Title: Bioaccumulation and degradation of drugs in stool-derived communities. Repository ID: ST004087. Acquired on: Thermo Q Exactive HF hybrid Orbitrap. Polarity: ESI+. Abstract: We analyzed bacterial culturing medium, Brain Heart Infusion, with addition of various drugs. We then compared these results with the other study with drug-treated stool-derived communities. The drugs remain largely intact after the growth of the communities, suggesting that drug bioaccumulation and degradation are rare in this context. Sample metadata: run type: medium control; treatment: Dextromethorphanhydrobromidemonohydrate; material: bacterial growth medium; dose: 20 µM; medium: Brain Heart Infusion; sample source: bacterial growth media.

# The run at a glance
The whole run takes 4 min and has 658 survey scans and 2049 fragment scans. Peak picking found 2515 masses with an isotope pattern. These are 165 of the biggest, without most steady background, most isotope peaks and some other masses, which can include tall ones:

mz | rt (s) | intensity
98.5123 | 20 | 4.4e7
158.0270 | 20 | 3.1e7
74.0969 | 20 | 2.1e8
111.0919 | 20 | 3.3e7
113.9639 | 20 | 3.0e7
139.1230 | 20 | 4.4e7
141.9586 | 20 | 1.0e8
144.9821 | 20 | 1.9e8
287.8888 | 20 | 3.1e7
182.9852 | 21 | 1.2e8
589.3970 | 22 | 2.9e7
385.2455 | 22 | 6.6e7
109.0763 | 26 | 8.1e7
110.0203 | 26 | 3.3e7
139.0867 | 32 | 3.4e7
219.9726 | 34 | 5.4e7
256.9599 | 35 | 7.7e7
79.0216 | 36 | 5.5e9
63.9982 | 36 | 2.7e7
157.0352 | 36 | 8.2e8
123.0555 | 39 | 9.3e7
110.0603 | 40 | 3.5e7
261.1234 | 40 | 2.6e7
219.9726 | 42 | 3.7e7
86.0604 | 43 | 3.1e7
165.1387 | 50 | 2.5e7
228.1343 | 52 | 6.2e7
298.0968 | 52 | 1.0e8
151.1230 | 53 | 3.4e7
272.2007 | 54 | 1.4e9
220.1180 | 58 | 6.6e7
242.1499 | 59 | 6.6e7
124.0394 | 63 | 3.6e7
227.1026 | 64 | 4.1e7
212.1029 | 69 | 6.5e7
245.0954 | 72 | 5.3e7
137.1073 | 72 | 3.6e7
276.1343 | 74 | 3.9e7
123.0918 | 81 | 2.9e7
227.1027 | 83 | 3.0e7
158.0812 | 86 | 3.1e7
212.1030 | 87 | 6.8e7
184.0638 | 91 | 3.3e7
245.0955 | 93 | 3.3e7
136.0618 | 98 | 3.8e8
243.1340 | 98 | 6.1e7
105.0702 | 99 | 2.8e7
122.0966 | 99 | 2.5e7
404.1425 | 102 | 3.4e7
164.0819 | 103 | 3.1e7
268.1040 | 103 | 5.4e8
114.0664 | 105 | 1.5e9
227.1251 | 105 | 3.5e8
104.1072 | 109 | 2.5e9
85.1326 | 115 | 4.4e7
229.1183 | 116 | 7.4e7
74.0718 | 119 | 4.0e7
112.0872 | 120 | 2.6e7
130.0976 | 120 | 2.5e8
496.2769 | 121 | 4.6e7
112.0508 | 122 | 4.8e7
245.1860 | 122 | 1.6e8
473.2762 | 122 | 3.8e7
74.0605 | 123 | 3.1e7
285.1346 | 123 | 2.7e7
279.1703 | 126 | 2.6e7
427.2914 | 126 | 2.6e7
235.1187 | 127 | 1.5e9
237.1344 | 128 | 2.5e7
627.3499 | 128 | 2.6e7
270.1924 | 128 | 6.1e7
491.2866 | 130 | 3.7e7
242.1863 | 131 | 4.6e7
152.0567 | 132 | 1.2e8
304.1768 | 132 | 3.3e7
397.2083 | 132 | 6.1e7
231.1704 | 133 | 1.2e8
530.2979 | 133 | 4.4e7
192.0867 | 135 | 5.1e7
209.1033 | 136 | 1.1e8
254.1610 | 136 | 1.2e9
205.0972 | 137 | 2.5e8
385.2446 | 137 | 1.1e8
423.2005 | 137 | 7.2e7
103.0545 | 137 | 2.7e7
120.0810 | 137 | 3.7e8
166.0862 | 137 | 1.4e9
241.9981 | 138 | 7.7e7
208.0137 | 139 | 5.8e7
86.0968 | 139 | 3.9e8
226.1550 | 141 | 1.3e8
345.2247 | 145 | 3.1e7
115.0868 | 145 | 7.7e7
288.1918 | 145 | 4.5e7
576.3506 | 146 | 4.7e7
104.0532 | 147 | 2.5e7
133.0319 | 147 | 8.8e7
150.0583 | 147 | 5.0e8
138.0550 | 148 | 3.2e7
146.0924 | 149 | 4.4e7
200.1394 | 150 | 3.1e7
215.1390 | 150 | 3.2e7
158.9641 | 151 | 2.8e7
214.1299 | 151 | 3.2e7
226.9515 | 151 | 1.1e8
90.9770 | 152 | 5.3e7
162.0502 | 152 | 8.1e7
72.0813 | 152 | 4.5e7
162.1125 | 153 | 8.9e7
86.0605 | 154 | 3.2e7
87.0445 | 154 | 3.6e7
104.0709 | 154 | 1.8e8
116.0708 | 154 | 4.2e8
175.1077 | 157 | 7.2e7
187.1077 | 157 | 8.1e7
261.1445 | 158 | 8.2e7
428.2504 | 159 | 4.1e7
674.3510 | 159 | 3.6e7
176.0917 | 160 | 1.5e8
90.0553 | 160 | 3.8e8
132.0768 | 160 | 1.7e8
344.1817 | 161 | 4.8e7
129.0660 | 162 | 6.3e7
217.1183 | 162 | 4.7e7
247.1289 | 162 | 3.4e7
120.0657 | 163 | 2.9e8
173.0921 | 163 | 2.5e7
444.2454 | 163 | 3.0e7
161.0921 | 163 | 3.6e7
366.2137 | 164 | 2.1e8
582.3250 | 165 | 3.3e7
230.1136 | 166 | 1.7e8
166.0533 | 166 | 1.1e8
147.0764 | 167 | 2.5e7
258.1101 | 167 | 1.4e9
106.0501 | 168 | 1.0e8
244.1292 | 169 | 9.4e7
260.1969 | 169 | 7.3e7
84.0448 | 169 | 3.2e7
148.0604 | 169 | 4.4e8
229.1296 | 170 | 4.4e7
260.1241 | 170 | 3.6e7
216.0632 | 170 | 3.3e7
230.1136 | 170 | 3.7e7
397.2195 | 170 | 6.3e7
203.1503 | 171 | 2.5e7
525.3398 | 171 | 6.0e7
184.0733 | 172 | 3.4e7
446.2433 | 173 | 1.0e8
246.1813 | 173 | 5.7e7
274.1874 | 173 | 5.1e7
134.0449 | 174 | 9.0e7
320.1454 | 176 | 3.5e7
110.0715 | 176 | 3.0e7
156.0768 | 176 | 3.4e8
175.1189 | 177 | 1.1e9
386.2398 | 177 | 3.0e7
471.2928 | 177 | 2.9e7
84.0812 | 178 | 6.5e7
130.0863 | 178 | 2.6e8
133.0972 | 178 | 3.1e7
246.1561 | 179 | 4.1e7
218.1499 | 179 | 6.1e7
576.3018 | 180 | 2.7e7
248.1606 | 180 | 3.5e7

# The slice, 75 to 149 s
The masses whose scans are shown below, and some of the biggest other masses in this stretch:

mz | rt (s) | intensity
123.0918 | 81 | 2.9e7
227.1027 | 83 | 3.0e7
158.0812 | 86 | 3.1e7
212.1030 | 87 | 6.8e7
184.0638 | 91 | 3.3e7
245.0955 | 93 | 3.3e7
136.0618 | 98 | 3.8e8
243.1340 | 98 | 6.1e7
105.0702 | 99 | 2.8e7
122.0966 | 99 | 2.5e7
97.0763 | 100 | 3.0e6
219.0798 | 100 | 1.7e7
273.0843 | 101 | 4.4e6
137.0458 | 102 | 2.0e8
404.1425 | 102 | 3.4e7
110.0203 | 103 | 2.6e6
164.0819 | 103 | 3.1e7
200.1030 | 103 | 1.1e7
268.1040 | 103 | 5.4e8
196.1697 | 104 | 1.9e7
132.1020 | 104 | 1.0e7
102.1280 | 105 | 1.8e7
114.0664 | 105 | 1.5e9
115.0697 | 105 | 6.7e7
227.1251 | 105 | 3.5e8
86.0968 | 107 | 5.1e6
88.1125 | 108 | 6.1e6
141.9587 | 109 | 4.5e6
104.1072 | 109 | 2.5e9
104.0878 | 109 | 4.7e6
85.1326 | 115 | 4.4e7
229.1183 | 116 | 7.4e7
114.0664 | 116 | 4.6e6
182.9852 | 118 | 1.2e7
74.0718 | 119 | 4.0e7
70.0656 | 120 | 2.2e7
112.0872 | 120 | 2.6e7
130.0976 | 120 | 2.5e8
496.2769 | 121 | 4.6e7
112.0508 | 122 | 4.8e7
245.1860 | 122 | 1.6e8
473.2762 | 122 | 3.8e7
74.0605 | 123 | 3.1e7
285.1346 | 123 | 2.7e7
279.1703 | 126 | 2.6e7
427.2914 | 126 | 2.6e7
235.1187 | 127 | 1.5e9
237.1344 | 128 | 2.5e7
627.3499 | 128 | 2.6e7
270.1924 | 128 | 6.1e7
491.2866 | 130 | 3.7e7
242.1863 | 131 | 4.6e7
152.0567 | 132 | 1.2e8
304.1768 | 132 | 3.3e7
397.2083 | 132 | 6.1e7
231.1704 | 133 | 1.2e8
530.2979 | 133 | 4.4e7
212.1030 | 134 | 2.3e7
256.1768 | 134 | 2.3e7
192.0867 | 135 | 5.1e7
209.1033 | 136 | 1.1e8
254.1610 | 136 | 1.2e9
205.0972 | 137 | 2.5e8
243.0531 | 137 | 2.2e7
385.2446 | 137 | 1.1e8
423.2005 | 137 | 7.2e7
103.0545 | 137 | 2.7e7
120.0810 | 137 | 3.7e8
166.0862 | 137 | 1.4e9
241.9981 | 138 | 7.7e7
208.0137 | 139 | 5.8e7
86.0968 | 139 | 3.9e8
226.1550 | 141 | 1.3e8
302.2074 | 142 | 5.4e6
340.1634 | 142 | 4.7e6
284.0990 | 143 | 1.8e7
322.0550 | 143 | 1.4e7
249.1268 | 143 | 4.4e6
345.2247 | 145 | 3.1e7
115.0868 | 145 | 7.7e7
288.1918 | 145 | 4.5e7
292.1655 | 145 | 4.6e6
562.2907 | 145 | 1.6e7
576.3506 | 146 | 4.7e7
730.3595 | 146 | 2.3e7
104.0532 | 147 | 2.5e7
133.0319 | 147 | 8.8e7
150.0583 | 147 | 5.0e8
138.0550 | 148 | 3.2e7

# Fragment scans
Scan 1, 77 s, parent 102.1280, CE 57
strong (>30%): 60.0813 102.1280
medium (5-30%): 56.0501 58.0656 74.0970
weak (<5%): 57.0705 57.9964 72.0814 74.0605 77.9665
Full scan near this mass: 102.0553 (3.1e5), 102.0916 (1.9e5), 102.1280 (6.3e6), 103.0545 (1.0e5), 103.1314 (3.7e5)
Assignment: The ion is C6H16N+. Estimated probability 1.00. Class: Organonitrogen compounds.
Peak formulas, by exact mass: m/z 58.0656 C3H8N+ (loss of C3H8); m/z 60.0813 C3H10N+ (loss of C3H6); m/z 72.0814 C4H10N+ (loss of C2H6); m/z 74.0970 C4H12N+ (loss of C2H4); m/z 102.1280 precursor

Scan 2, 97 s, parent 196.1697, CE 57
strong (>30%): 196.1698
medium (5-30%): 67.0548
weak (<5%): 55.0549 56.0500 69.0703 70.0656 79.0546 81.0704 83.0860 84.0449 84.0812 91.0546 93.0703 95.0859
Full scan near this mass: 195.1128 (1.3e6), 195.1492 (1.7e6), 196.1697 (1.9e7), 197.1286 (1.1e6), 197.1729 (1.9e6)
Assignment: Ion C12H22NO+, likely [M+H]+ of C12H21NO; structure open. Estimated probability 0.74.
Candidates for C12H21NO [M+H]+, with the chance of each: 5-[(E)-oct-1-enyl]pyrrolidin-2-one, CCCCCCC=CC1CCC(=O)N1 (0.16); none of these (0.84)
Peak formulas, by exact mass: m/z 55.0549 C4H7+; m/z 56.0500 C3H6N+; m/z 67.0548 C5H7+; m/z 69.0703 C5H9+; m/z 70.0656 C4H8N+; m/z 79.0546 C6H7+; m/z 81.0704 C6H9+; m/z 83.0860 C6H11+; m/z 84.0449 C4H6NO+; m/z 84.0812 C5H10N+; m/z 91.0546 C7H7+; m/z 93.0703 C7H9+; m/z 95.0859 C7H11+; m/z 196.1698 precursor

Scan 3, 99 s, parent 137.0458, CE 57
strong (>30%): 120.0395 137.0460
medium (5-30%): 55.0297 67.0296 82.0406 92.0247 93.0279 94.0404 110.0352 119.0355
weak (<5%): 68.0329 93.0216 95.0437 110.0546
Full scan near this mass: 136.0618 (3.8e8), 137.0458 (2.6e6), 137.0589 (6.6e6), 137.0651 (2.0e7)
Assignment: Ion C5H5N4O+, likely [M+H]+ of C5H4N4O; structure open. Estimated probability 1.00. The spectrum may be mixed.
Candidates for C5H4N4O [M+H]+, with the chance of each: Hypoxanthine, Oc1ncnc2nc[nH]c12 (0.38); 2-Hydroxypurine, O=c1ncc2[nH]cnc2[nH]1 (0.07); Allopurinol, Oc1ncnc2n[nH]cc12 (0.05); 1,3-dihydroimidazo[4,5-b]pyrazin-2-one, O=c1[nH]c2nccnc2[nH]1 (0.04); none of these (0.46)
Peak formulas, by exact mass: m/z 55.0297 C2H3N2+ (loss of C3H2N2O); m/z 67.0296 C3H3N2+ (loss of C2H2N2O); m/z 82.0406 C3H4N3+ (loss of C2HNO); m/z 92.0247 C4H2N3+ (loss of CH3NO); m/z 94.0404 C4H4N3+ (loss of HNCO); m/z 110.0352 C4H4N3O+ (loss of HCN); m/z 119.0355 C5H3N4+ (loss of H2O); m/z 137.0460 precursor

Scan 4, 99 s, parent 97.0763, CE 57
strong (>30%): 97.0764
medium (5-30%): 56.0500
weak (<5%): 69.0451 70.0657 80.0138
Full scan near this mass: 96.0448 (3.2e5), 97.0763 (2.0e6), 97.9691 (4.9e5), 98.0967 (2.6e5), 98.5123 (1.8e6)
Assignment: The ion is C5H9N2+. Estimated probability 1.00.
Peak formulas, by exact mass: m/z 56.0500 C3H6N+ (loss of C2H3N); m/z 69.0451 C3H5N2+ (loss of C2H4); m/z 70.0657 C4H8N+ (loss of HCN); m/z 97.0764 precursor

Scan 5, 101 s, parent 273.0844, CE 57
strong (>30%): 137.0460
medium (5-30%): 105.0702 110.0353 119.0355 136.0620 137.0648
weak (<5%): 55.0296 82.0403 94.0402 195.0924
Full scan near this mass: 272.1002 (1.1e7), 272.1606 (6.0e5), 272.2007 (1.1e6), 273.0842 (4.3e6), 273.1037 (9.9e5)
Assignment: Appears at about the same time as scan 3, and together they fit one molecule, C5H4N4O, as [M+H]+ there and [2M+H]+ here. The ion is then C10H9N8O2+.
Peak formulas, by exact mass: m/z 110.0353 C4H4N3O+; m/z 119.0355 C5H3N4+; m/z 136.0620 C5H6N5+; m/z 137.0460 C5H5N4O+

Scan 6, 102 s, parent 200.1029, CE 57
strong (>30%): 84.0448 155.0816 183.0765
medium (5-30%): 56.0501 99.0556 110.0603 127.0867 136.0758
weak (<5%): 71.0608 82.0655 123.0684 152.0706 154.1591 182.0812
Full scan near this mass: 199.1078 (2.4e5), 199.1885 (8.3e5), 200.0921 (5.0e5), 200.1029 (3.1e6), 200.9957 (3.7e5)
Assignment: The ion is C8H14N3O3+. Estimated probability 0.99. Class: Carboxylic acids and derivatives.
Candidates for C8H13N3O3 [M+H]+, with the chance of each: 3-[(2S,5S)-5-methyl-3,6-dioxopiperazin-2-yl]propanamide, CC1NC(=O)C(CCC(N)=O)NC1=O (0.27); none of these (0.73)
Peak formulas, by exact mass: m/z 56.0501 C3H6N+; m/z 84.0448 C4H6NO+; m/z 99.0556 C4H7N2O+; m/z 110.0603 C6H8NO+ (loss of C2H6N2O2); m/z 127.0867 C6H11N2O+ (loss of C2H3NO2); m/z 155.0816 C7H11N2O2+ (loss of CH3NO); m/z 183.0765 C8H11N2O3+ (loss of NH3)

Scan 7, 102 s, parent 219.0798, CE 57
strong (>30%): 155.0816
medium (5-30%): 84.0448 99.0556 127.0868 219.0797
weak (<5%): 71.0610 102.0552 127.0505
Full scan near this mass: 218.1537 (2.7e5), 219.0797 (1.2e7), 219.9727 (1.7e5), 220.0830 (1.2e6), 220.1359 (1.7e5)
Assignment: Ion C8H15N2O3S+, likely [M+H]+ of C8H14N2O3S; structure open. Estimated probability 0.99. Class: Carboxylic acids and derivatives.
Candidates for C8H14N2O3S [M+H]+, with the chance of each: CC1NC(=O)C(CC[S+](C)[O-])NC1=O (in silico) (0.10); none of these (0.90)
Peak formulas, by exact mass: m/z 71.0610 C3H7N2+; m/z 84.0448 C4H6NO+; m/z 99.0556 C4H7N2O+; m/z 127.0868 C6H11N2O+ (loss of C2H4O2S); m/z 155.0816 C7H11N2O2+ (loss of CH4OS); m/z 219.0797 precursor

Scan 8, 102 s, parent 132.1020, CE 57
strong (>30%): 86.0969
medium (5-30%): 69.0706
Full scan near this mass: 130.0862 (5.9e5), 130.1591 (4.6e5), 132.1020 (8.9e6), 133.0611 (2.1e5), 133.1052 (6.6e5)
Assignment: Tentatively Isoleucine, CCC(C)C(N)C(=O)O or a related isomer (C6H13NO2, [M+H]+). Estimated probability 0.53.
Peak formulas, by exact mass: m/z 69.0706 C5H9+ (loss of CH5NO2); m/z 86.0969 C5H12N+ (loss of CH2O2)

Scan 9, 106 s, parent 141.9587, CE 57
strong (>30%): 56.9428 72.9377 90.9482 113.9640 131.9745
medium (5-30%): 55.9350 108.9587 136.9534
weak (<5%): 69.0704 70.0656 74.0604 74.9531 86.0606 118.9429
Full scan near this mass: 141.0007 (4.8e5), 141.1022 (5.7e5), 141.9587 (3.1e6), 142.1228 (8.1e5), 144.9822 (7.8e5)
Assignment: Reads as inorganic or metal-containing ion. Estimated probability 0.80.

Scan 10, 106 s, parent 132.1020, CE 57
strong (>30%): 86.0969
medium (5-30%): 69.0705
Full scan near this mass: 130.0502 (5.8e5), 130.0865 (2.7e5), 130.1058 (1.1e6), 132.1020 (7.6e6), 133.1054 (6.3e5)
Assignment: Ion C6H14NO2+, likely [M+H]+ of C6H13NO2; structure open. Estimated probability 0.87.
Peak formulas, by exact mass: m/z 69.0705 C5H9+ (loss of CH5NO2); m/z 86.0969 C5H12N+ (loss of CH2O2)

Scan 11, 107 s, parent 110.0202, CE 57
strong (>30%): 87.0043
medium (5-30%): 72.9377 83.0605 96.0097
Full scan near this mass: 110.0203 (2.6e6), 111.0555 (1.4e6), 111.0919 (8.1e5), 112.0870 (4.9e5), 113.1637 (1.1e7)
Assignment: Reads as inorganic or metal-containing ion. This scan alone may not settle the call. Estimated probability 0.90.

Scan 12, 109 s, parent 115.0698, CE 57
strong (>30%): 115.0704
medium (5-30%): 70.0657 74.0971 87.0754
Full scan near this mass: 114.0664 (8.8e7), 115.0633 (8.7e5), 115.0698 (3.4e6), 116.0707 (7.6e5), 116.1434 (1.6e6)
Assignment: The ion is C4H8N3O+. The selected precursor is its M+1 isotope peak.

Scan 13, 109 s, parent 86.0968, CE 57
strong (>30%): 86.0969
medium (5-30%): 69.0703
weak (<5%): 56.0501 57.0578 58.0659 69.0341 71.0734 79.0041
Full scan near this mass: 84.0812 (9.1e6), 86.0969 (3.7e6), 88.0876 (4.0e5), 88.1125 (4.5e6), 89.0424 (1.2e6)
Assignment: Ion C5H12N+, likely [M+H]+ of C5H11N; structure open. Estimated probability 0.73.
Peak formulas, by exact mass: m/z 56.0501 C3H6N+ (loss of C2H6); m/z 58.0659 C3H8N+ (loss of C2H4); m/z 69.0703 C5H9+ (loss of NH3); m/z 86.0969 precursor

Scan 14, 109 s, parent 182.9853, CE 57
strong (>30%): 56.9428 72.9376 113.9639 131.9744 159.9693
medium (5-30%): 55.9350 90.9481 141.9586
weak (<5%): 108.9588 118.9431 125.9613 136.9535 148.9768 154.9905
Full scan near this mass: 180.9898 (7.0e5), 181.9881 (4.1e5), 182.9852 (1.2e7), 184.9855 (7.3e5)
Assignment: Reads as inorganic or metal-containing ion. Estimated probability 0.80.

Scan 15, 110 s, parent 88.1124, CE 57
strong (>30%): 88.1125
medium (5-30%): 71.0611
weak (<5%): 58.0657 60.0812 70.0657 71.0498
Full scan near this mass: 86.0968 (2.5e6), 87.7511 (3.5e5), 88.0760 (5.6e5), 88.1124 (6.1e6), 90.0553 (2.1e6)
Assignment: The ion is C5H14N+. This scan alone may not settle the call.

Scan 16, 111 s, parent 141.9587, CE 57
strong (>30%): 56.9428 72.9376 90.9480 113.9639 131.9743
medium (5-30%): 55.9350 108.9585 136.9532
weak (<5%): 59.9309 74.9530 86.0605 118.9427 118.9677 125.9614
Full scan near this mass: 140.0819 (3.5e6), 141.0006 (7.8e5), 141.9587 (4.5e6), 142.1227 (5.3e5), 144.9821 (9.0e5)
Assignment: Reads as inorganic or metal-containing ion. Estimated probability 0.80.

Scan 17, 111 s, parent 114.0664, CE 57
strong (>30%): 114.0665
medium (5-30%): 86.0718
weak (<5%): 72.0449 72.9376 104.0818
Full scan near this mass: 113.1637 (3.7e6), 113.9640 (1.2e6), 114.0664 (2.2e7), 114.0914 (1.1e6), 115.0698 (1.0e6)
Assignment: Ion C4H8N3O+, likely [M+H]+ of C4H7N3O; structure open. Estimated probability 0.86.
Peak formulas, by exact mass: m/z 72.0449 C3H6NO+ (loss of CH2N2); m/z 86.0718 C3H8N3+ (loss of CO); m/z 114.0665 precursor

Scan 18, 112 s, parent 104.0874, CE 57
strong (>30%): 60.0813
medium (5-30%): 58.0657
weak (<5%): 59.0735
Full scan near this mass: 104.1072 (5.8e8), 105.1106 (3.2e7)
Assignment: No annotation. The spectrum may be mixed.

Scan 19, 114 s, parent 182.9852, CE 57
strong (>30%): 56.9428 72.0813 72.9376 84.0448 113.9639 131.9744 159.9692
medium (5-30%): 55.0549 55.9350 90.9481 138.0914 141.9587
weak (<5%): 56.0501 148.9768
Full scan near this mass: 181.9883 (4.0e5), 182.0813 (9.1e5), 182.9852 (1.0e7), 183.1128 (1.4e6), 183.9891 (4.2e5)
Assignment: Reads as inorganic or metal-containing ion. Estimated probability 0.80.

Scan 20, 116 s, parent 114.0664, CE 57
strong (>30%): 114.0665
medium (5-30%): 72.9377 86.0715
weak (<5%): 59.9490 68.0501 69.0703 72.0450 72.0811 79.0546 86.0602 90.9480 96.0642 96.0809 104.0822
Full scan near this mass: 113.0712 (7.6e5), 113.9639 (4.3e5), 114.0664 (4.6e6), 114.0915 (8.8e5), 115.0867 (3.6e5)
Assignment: Ion C4H8N3O+, likely [M+H]+ of C4H7N3O; structure open.

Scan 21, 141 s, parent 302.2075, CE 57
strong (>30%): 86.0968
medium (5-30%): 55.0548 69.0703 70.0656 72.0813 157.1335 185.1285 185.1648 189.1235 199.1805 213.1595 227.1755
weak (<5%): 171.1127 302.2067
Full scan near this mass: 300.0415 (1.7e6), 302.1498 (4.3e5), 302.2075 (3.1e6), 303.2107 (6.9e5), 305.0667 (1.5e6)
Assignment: Tentatively Ile-Val-Ala, CCC(C)C(N)C(=O)NC(C(=O)NC(C)C(=O)O)C(C)C or a related isomer (C14H27N3O4, [M+H]+). Estimated probability 0.50.
Candidates for C14H27N3O4 [M+H]+, with the chance of each: Ile-Val-Ala, CCC(C)C(N)C(=O)NC(C(=O)NC(C)C(=O)O)C(C)C (0.24); Val-Ile-Ala, CCC(C)C(NC(=O)C(N)C(C)C)C(=O)NC(C)C(=O)O (0.04); Leu-Val-Ala, CC(C)CC(N)C(=O)NC(C(=O)NC(C)C(=O)O)C(C)C (0.03); none of these (0.69)
Peak formulas, by exact mass: m/z 55.0548 C4H7+; m/z 69.0703 C5H9+; m/z 70.0656 C4H8N+; m/z 72.0813 C4H10N+; m/z 86.0968 C5H12N+; m/z 157.1335 C8H17N2O+; m/z 185.1285 C9H17N2O2+; m/z 185.1648 C10H21N2O+; m/z 189.1235 C8H17N2O3+; m/z 199.1805 C11H23N2O+; m/z 213.1595 C11H21N2O2+ (loss of C3H7NO2); m/z 227.1755 C12H23N2O2+ (loss of C2H5NO2); m/z 302.2067 precursor

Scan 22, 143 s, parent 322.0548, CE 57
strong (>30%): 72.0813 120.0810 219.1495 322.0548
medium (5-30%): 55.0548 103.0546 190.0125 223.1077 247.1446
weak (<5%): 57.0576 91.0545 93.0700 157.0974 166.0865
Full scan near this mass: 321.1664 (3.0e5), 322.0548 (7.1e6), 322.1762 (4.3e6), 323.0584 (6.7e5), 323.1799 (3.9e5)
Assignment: Ion C10H13KN5O5+, likely [M+K]+ of C10H13N5O5; structure open. Estimated probability 0.93. Class: Purine nucleosides. This ion alone may not settle the call.
Peak formulas, by exact mass: m/z 55.0548 C4H7+; m/z 72.0813 C4H10N+; m/z 120.0810 C8H10N+; m/z 190.0125 C5H5KN5O+; m/z 322.0548 precursor

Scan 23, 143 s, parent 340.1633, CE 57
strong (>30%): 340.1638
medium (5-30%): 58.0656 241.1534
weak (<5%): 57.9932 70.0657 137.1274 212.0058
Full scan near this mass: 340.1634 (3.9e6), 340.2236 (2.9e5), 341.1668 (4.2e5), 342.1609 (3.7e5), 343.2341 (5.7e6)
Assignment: Appears at about the same time as scan 21, and the two masses fit one molecule, C14H27N3O4, as [M+H]+ there and [M+K]+ here. So this ion is probably C14H27KN3O4+.
Peak formulas, by exact mass: m/z 57.9932 CNO2+; m/z 58.0656 C3H8N+; m/z 70.0657 C4H8N+; m/z 340.1638 precursor

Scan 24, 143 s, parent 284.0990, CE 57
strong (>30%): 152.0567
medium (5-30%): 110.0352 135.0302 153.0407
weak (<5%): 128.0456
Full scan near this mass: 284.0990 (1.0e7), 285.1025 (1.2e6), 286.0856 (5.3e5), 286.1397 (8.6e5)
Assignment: Appears at about the same time as scan 22, and the two masses fit one molecule, C10H13N5O5, as [M+K]+ there and [M+H]+ here. The ion is then C10H14N5O5+.
Candidates for C10H13N5O5 [M+H]+, with the chance of each: Guanosine, Nc1nc2c(ncn2C2OC(CO)C(O)C2O)c(=O)[nH]1 (0.43); none of these (0.57)
Peak formulas, by exact mass: m/z 110.0352 C4H4N3O+; m/z 135.0302 C5H3N4O+; m/z 152.0567 C5H6N5O+; m/z 153.0407 C5H5N4O2+

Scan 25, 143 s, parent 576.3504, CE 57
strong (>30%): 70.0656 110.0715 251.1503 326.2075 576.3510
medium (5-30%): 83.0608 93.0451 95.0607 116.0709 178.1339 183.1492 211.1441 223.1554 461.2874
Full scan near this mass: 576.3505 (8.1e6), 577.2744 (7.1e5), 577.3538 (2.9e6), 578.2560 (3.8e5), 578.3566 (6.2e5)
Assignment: Ion C28H46N7O6+, likely [M+H]+ of C28H45N7O6; structure open. Estimated probability 0.97. Class: Polypeptides.
Peak formulas, by exact mass: m/z 70.0656 C4H8N+; m/z 83.0608 C4H7N2+; m/z 93.0451 C5H5N2+; m/z 95.0607 C5H7N2+; m/z 110.0715 C5H8N3+; m/z 116.0709 C5H10NO2+; m/z 178.1339 C10H16N3+; m/z 183.1492 C10H19N2O+; m/z 211.1441 C11H19N2O2+; m/z 326.2075 C16H28N3O4+; m/z 461.2874 C23H37N6O4+; m/z 576.3510 precursor

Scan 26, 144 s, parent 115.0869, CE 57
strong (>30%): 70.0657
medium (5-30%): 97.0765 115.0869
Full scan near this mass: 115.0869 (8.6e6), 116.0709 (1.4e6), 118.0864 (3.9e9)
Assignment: The ion is C5H11N2O+. Estimated probability 1.00. Class: Carboxylic acids and derivatives.
Candidates, with the chance of each: 3-aminopiperidin-2-one, NC1CCCNC1=O as [M+H]+ (0.34); Ornithine, NCCCC(N)C(=O)O as [M+H-H2O]+ (0.28); prolinamide, NC(=O)C1CCCN1 as [M+H]+ (0.07); none of these (0.31)
Peak formulas, by exact mass: m/z 70.0657 C4H8N+ (loss of CH3NO); m/z 97.0765 C5H9N2+ (loss of H2O); m/z 115.0869 precursor

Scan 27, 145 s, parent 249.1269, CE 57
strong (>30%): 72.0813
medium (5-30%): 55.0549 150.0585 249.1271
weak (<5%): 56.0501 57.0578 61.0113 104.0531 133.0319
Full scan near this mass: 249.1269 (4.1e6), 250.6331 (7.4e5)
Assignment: C10H20N2O3S, [M+H]+, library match (level 2). SMILES C(=O)(O)C(CCSC)NC(=O)C(N)C(C)C A positional isomer or stereoisomer could give the same spectrum.
Peak formulas, by exact mass: m/z 55.0549 C4H7+; m/z 56.0501 C3H6N+; m/z 72.0813 C4H10N+ valine immonium; m/z 104.0531 C4H10NS+; m/z 133.0319 C5H9O2S+; m/z 150.0585 C5H12NO2S+ (loss of C5H9NO); m/z 249.1271 precursor

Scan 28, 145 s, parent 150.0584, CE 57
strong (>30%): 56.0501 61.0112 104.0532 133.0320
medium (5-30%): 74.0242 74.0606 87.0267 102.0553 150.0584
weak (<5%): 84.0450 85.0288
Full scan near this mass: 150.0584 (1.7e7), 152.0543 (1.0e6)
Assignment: C5H11NO2S, seen as [M+H]+. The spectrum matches Methionine, C(CC(N)C(=O)O)SC (MSI level 2). Compound class: Organic acids and derivatives > Carboxylic acids and derivatives.
Peak formulas, by exact mass: m/z 56.0501 C3H6N+ (loss of C2H6O2S); m/z 61.0112 C2H5S+ (loss of C3H7NO2); m/z 74.0242 C2H4NO2+ (loss of C3H8S); m/z 74.0606 C3H8NO+ (loss of C2H4OS); m/z 84.0450 C4H6NO+; m/z 85.0288 C4H5O2+; m/z 87.0267 C4H7S+ (loss of CH5NO2); m/z 102.0553 C4H8NO2+ (loss of CH4S); m/z 104.0532 C4H10NS+ (loss of CH2O2); m/z 133.0320 C5H9O2S+ (loss of NH3); m/z 150.0584 precursor

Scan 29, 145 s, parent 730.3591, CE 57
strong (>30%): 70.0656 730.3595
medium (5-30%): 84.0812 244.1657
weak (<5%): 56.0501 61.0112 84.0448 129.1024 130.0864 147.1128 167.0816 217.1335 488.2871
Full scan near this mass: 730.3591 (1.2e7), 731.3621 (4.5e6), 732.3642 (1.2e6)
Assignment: The ion is C35H52N7O8S+. Estimated probability 0.99. Class: Polypeptides.
Peak formulas, by exact mass: m/z 70.0656 C4H8N+; m/z 84.0812 C5H10N+; m/z 167.0816 C8H11N2O2+; m/z 244.1657 C11H22N3O3+; m/z 730.3595 precursor

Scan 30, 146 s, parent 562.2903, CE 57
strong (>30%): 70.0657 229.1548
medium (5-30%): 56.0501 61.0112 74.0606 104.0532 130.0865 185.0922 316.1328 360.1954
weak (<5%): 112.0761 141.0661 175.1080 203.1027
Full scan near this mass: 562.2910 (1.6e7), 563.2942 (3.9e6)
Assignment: Ion C24H44N5O8S+, likely [M+H]+ of C24H43N5O8S; structure open. Estimated probability 0.95.
Candidates for C24H43N5O8S [M+H]+, with the chance of each: CSCCC(NC(=O)C(NC(=O)C(N)C(C)O)C(C)O)C(=O)N1CCCC1C(=O)NC(CC(C)C)C(=O)O (in silico) (0.07); CCC(C)C(NC(=O)C1CCCN1C(=O)C(CCSC)NC(=O)C(NC(=O)C(N)C(C)O)C(C)O)C(=O)O (in silico) (0.05); none of these (0.88)
Peak formulas, by exact mass: m/z 56.0501 C3H6N+; m/z 61.0112 C2H5S+; m/z 70.0657 C4H8N+; m/z 74.0606 C3H8NO+; m/z 104.0532 C4H10NS+; m/z 130.0865 C6H12NO2+; m/z 141.0661 C6H9N2O2+; m/z 185.0922 C8H13N2O3+; m/z 229.1548 C11H21N2O3+; m/z 316.1328 C13H22N3O4S+; m/z 360.1954 C16H30N3O4S+

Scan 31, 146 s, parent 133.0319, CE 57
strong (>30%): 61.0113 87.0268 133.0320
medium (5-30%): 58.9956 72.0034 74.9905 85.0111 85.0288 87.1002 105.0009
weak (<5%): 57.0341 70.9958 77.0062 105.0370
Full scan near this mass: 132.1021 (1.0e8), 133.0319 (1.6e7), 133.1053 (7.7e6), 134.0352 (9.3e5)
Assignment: Comes out with scan 28, and together they fit one molecule, C5H11NO2S, as [M+H]+ there and [M+H-NH3]+ here. The ion is then C5H9O2S+.
Peak formulas, by exact mass: m/z 57.0341 C3H5O+ (loss of C2H4OS); m/z 58.9956 C2H3S+ (loss of C3H6O2); m/z 61.0113 C2H5S+ (loss of C3H4O2); m/z 70.9958 C3H3S+ (loss of C2H6O2); m/z 74.9905 C2H3OS+ (loss of C3H6O); m/z 77.0062 C2H5OS+ (loss of C3H4O); m/z 85.0111 C4H5S+ (loss of CH4O2); m/z 85.0288 C4H5O2+ (loss of CH4S); m/z 87.0268 C4H7S+ (loss of CH2O2); m/z 105.0009 C3H5O2S+ (loss of C2H4); m/z 105.0370 C4H9OS+ (loss of CO); m/z 133.0320 precursor

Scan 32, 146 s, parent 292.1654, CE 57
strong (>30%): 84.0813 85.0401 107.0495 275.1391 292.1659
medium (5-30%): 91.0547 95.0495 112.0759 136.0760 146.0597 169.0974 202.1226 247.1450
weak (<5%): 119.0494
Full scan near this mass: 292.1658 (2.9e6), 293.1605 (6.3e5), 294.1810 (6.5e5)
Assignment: The ion is C15H22N3O3+. Estimated probability 0.99. Class: Carboxylic acids and derivatives.
Peak formulas, by exact mass: m/z 84.0813 C5H10N+; m/z 85.0401 C3H5N2O+; m/z 91.0547 C7H7+; m/z 95.0495 C6H7O+; m/z 107.0495 C7H7O+; m/z 112.0759 C6H10NO+; m/z 119.0494 C8H7O+; m/z 136.0760 C8H10NO+; m/z 146.0597 C9H8NO+; m/z 169.0974 C8H13N2O2+; m/z 202.1226 C13H16NO+ (loss of C2H6N2O2); m/z 247.1450 C14H19N2O2+ (loss of CH3NO); m/z 275.1391 C15H19N2O3+ (loss of NH3); m/z 292.1659 precursor

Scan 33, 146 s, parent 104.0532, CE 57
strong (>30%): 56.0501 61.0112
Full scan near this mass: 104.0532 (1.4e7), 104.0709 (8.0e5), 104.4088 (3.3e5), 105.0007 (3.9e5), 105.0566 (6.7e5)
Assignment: Elutes with scan 28, whose fragments include this mass, so it may be a piece broken off in the ion source. Going by this scan only: The ion is C4H10NS+. Possibly formed in the source. Estimated probability 1.00.
Peak formulas, by exact mass: m/z 56.0501 C3H6N+ (loss of CH4S); m/z 61.0112 C2H5S+ (loss of C2H5N)

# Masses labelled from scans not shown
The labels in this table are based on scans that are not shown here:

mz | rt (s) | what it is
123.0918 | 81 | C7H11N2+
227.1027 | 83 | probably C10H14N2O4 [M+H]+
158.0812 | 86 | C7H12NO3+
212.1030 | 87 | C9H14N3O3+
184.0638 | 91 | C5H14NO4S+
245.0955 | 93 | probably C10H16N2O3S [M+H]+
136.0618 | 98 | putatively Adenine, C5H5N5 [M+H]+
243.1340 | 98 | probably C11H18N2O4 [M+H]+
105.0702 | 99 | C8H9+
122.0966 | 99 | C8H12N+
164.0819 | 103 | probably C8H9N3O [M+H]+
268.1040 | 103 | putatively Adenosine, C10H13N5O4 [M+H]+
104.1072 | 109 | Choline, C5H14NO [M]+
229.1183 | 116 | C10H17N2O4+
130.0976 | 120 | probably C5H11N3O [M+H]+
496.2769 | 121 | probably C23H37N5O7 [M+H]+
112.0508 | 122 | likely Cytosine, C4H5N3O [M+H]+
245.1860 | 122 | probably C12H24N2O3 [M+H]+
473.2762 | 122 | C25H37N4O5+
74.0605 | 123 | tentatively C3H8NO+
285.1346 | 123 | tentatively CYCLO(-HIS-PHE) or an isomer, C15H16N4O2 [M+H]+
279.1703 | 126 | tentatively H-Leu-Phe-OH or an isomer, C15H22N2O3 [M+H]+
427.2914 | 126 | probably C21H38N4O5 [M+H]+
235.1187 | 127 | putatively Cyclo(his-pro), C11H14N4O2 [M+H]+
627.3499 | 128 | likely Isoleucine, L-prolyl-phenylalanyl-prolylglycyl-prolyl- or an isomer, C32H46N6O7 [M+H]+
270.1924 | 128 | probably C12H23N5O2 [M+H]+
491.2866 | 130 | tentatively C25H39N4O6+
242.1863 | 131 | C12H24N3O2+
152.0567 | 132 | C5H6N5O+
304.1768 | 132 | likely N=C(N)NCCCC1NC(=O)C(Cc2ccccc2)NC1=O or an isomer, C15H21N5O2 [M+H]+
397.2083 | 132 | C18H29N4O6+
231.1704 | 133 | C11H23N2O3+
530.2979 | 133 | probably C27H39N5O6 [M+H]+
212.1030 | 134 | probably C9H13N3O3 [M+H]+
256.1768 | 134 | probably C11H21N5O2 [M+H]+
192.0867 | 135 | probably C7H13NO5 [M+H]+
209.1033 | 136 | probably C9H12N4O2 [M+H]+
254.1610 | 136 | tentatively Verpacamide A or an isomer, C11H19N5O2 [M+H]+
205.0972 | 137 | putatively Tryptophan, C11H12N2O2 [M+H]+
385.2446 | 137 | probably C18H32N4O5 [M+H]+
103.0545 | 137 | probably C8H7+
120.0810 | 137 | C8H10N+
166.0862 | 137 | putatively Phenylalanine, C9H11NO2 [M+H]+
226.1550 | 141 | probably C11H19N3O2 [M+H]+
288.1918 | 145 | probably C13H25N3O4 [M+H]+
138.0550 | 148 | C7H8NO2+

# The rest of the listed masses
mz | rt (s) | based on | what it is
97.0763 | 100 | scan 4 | C5H9N2+
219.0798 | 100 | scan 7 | probably C8H14N2O3S [M+H]+
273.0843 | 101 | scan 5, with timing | probably [2M+H]+ of the molecule that gives 137.0458 (C5H4N4O)
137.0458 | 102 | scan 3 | probably C5H4N4O [M+H]+ (the spectrum may be mixed)
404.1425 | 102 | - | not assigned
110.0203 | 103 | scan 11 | probably an inorganic or metal-containing ion
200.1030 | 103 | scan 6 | C8H14N3O3+
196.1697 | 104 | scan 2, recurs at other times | probably C12H21NO [M+H]+ (perhaps background, or a peak's tail)
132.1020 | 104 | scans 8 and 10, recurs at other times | tentatively Isoleucine or an isomer, C6H13NO2 [M+H]+ (perhaps background, or a peak's tail)
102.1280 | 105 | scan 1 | C6H16N+
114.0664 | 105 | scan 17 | probably C4H7N3O [M+H]+
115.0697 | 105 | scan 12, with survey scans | probably an isotope peak of 114.0664
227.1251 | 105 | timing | probably [2M+H]+ of the molecule that gives 114.0664 (C4H7N3O)
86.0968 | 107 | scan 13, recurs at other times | probably C5H11N [M+H]+ (perhaps background, or a peak's tail)
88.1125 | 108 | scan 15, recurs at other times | probably C5H14N+ (perhaps background, or a peak's tail)
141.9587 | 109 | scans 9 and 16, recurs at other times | probably an inorganic or metal-containing ion (perhaps background, or a peak's tail)
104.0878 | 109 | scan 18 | not assigned
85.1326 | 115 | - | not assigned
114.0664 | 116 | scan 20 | probably C4H7N3O [M+H]+
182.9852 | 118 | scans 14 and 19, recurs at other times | probably an inorganic or metal-containing ion (perhaps background, or a peak's tail)
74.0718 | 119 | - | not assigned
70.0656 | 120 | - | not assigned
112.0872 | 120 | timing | probably [M+H-H2O]+ of the molecule that gives 130.0976 (C5H11N3O)
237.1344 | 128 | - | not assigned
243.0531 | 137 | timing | probably [M+K]+ of the molecule that gives 205.0972 (putatively Tryptophan)
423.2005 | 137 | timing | probably [M+K]+ of the molecule that gives 385.2446 (C18H32N4O5)
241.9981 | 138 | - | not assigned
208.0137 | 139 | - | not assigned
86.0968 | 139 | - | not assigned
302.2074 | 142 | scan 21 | tentatively Ile-Val-Ala or an isomer, C14H27N3O4 [M+H]+
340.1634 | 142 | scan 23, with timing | probably [M+K]+ of the molecule that gives 302.2074 (tentatively Ile-Val-Ala or an isomer)
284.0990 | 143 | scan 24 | probably C10H13N5O5 [M+H]+
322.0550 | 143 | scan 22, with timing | probably [M+K]+ of the molecule that gives 284.0990 (C10H13N5O5)
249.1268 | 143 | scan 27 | putatively CSCCC(NC(=O)C(N)C(C)C)C(=O)O, C10H20N2O3S [M+H]+
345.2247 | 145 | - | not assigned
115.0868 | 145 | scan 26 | C5H11N2O+
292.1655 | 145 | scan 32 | C15H22N3O3+
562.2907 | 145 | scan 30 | probably C24H43N5O8S [M+H]+
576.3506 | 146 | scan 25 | probably C28H45N7O6 [M+H]+
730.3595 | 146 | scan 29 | C35H52N7O8S+
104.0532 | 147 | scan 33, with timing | C4H10NS+, probably an in-source fragment of the molecule that gives 150.0583 (putatively Methionine)
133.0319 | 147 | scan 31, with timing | probably [M+H-NH3]+ of the molecule that gives 150.0583 (putatively Methionine)
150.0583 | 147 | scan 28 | putatively Methionine, C5H11NO2S [M+H]+

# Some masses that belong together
- At 102 s, 2 masses probably come from one molecule, C5H4N4O: 137.0458 [M+H]+ and 273.0843 [2M+H]+.
- At 105 s, 2 masses probably come from one molecule, C4H7N3O: 114.0664 [M+H]+ and 227.1251 [2M+H]+.
- At 120 s, 2 masses probably come from one molecule, C5H11N3O: 130.0976 [M+H]+ and 112.0872 [M+H-H2O]+.
- At 137 s, 2 masses probably come from one molecule, putatively Tryptophan (C11H12N2O2): 205.0972 [M+H]+ and 243.0531 [M+K]+.
- At 137 s, 2 masses probably come from one molecule, C18H32N4O5: 385.2446 [M+H]+ and 423.2005 [M+K]+.
- At 142 s, 2 masses probably come from one molecule, tentatively Ile-Val-Ala or an isomer (C14H27N3O4): 302.2074 [M+H]+ and 340.1634 [M+K]+.
- At 143 s, 2 masses probably come from one molecule, C10H13N5O5: 284.0990 [M+H]+ and 322.0550 [M+K]+.
- At 147 s, 3 masses probably come from one molecule, putatively Methionine (C5H11NO2S): 150.0583 [M+H]+, 133.0319 [M+H-NH3]+ and 104.0532 fragment.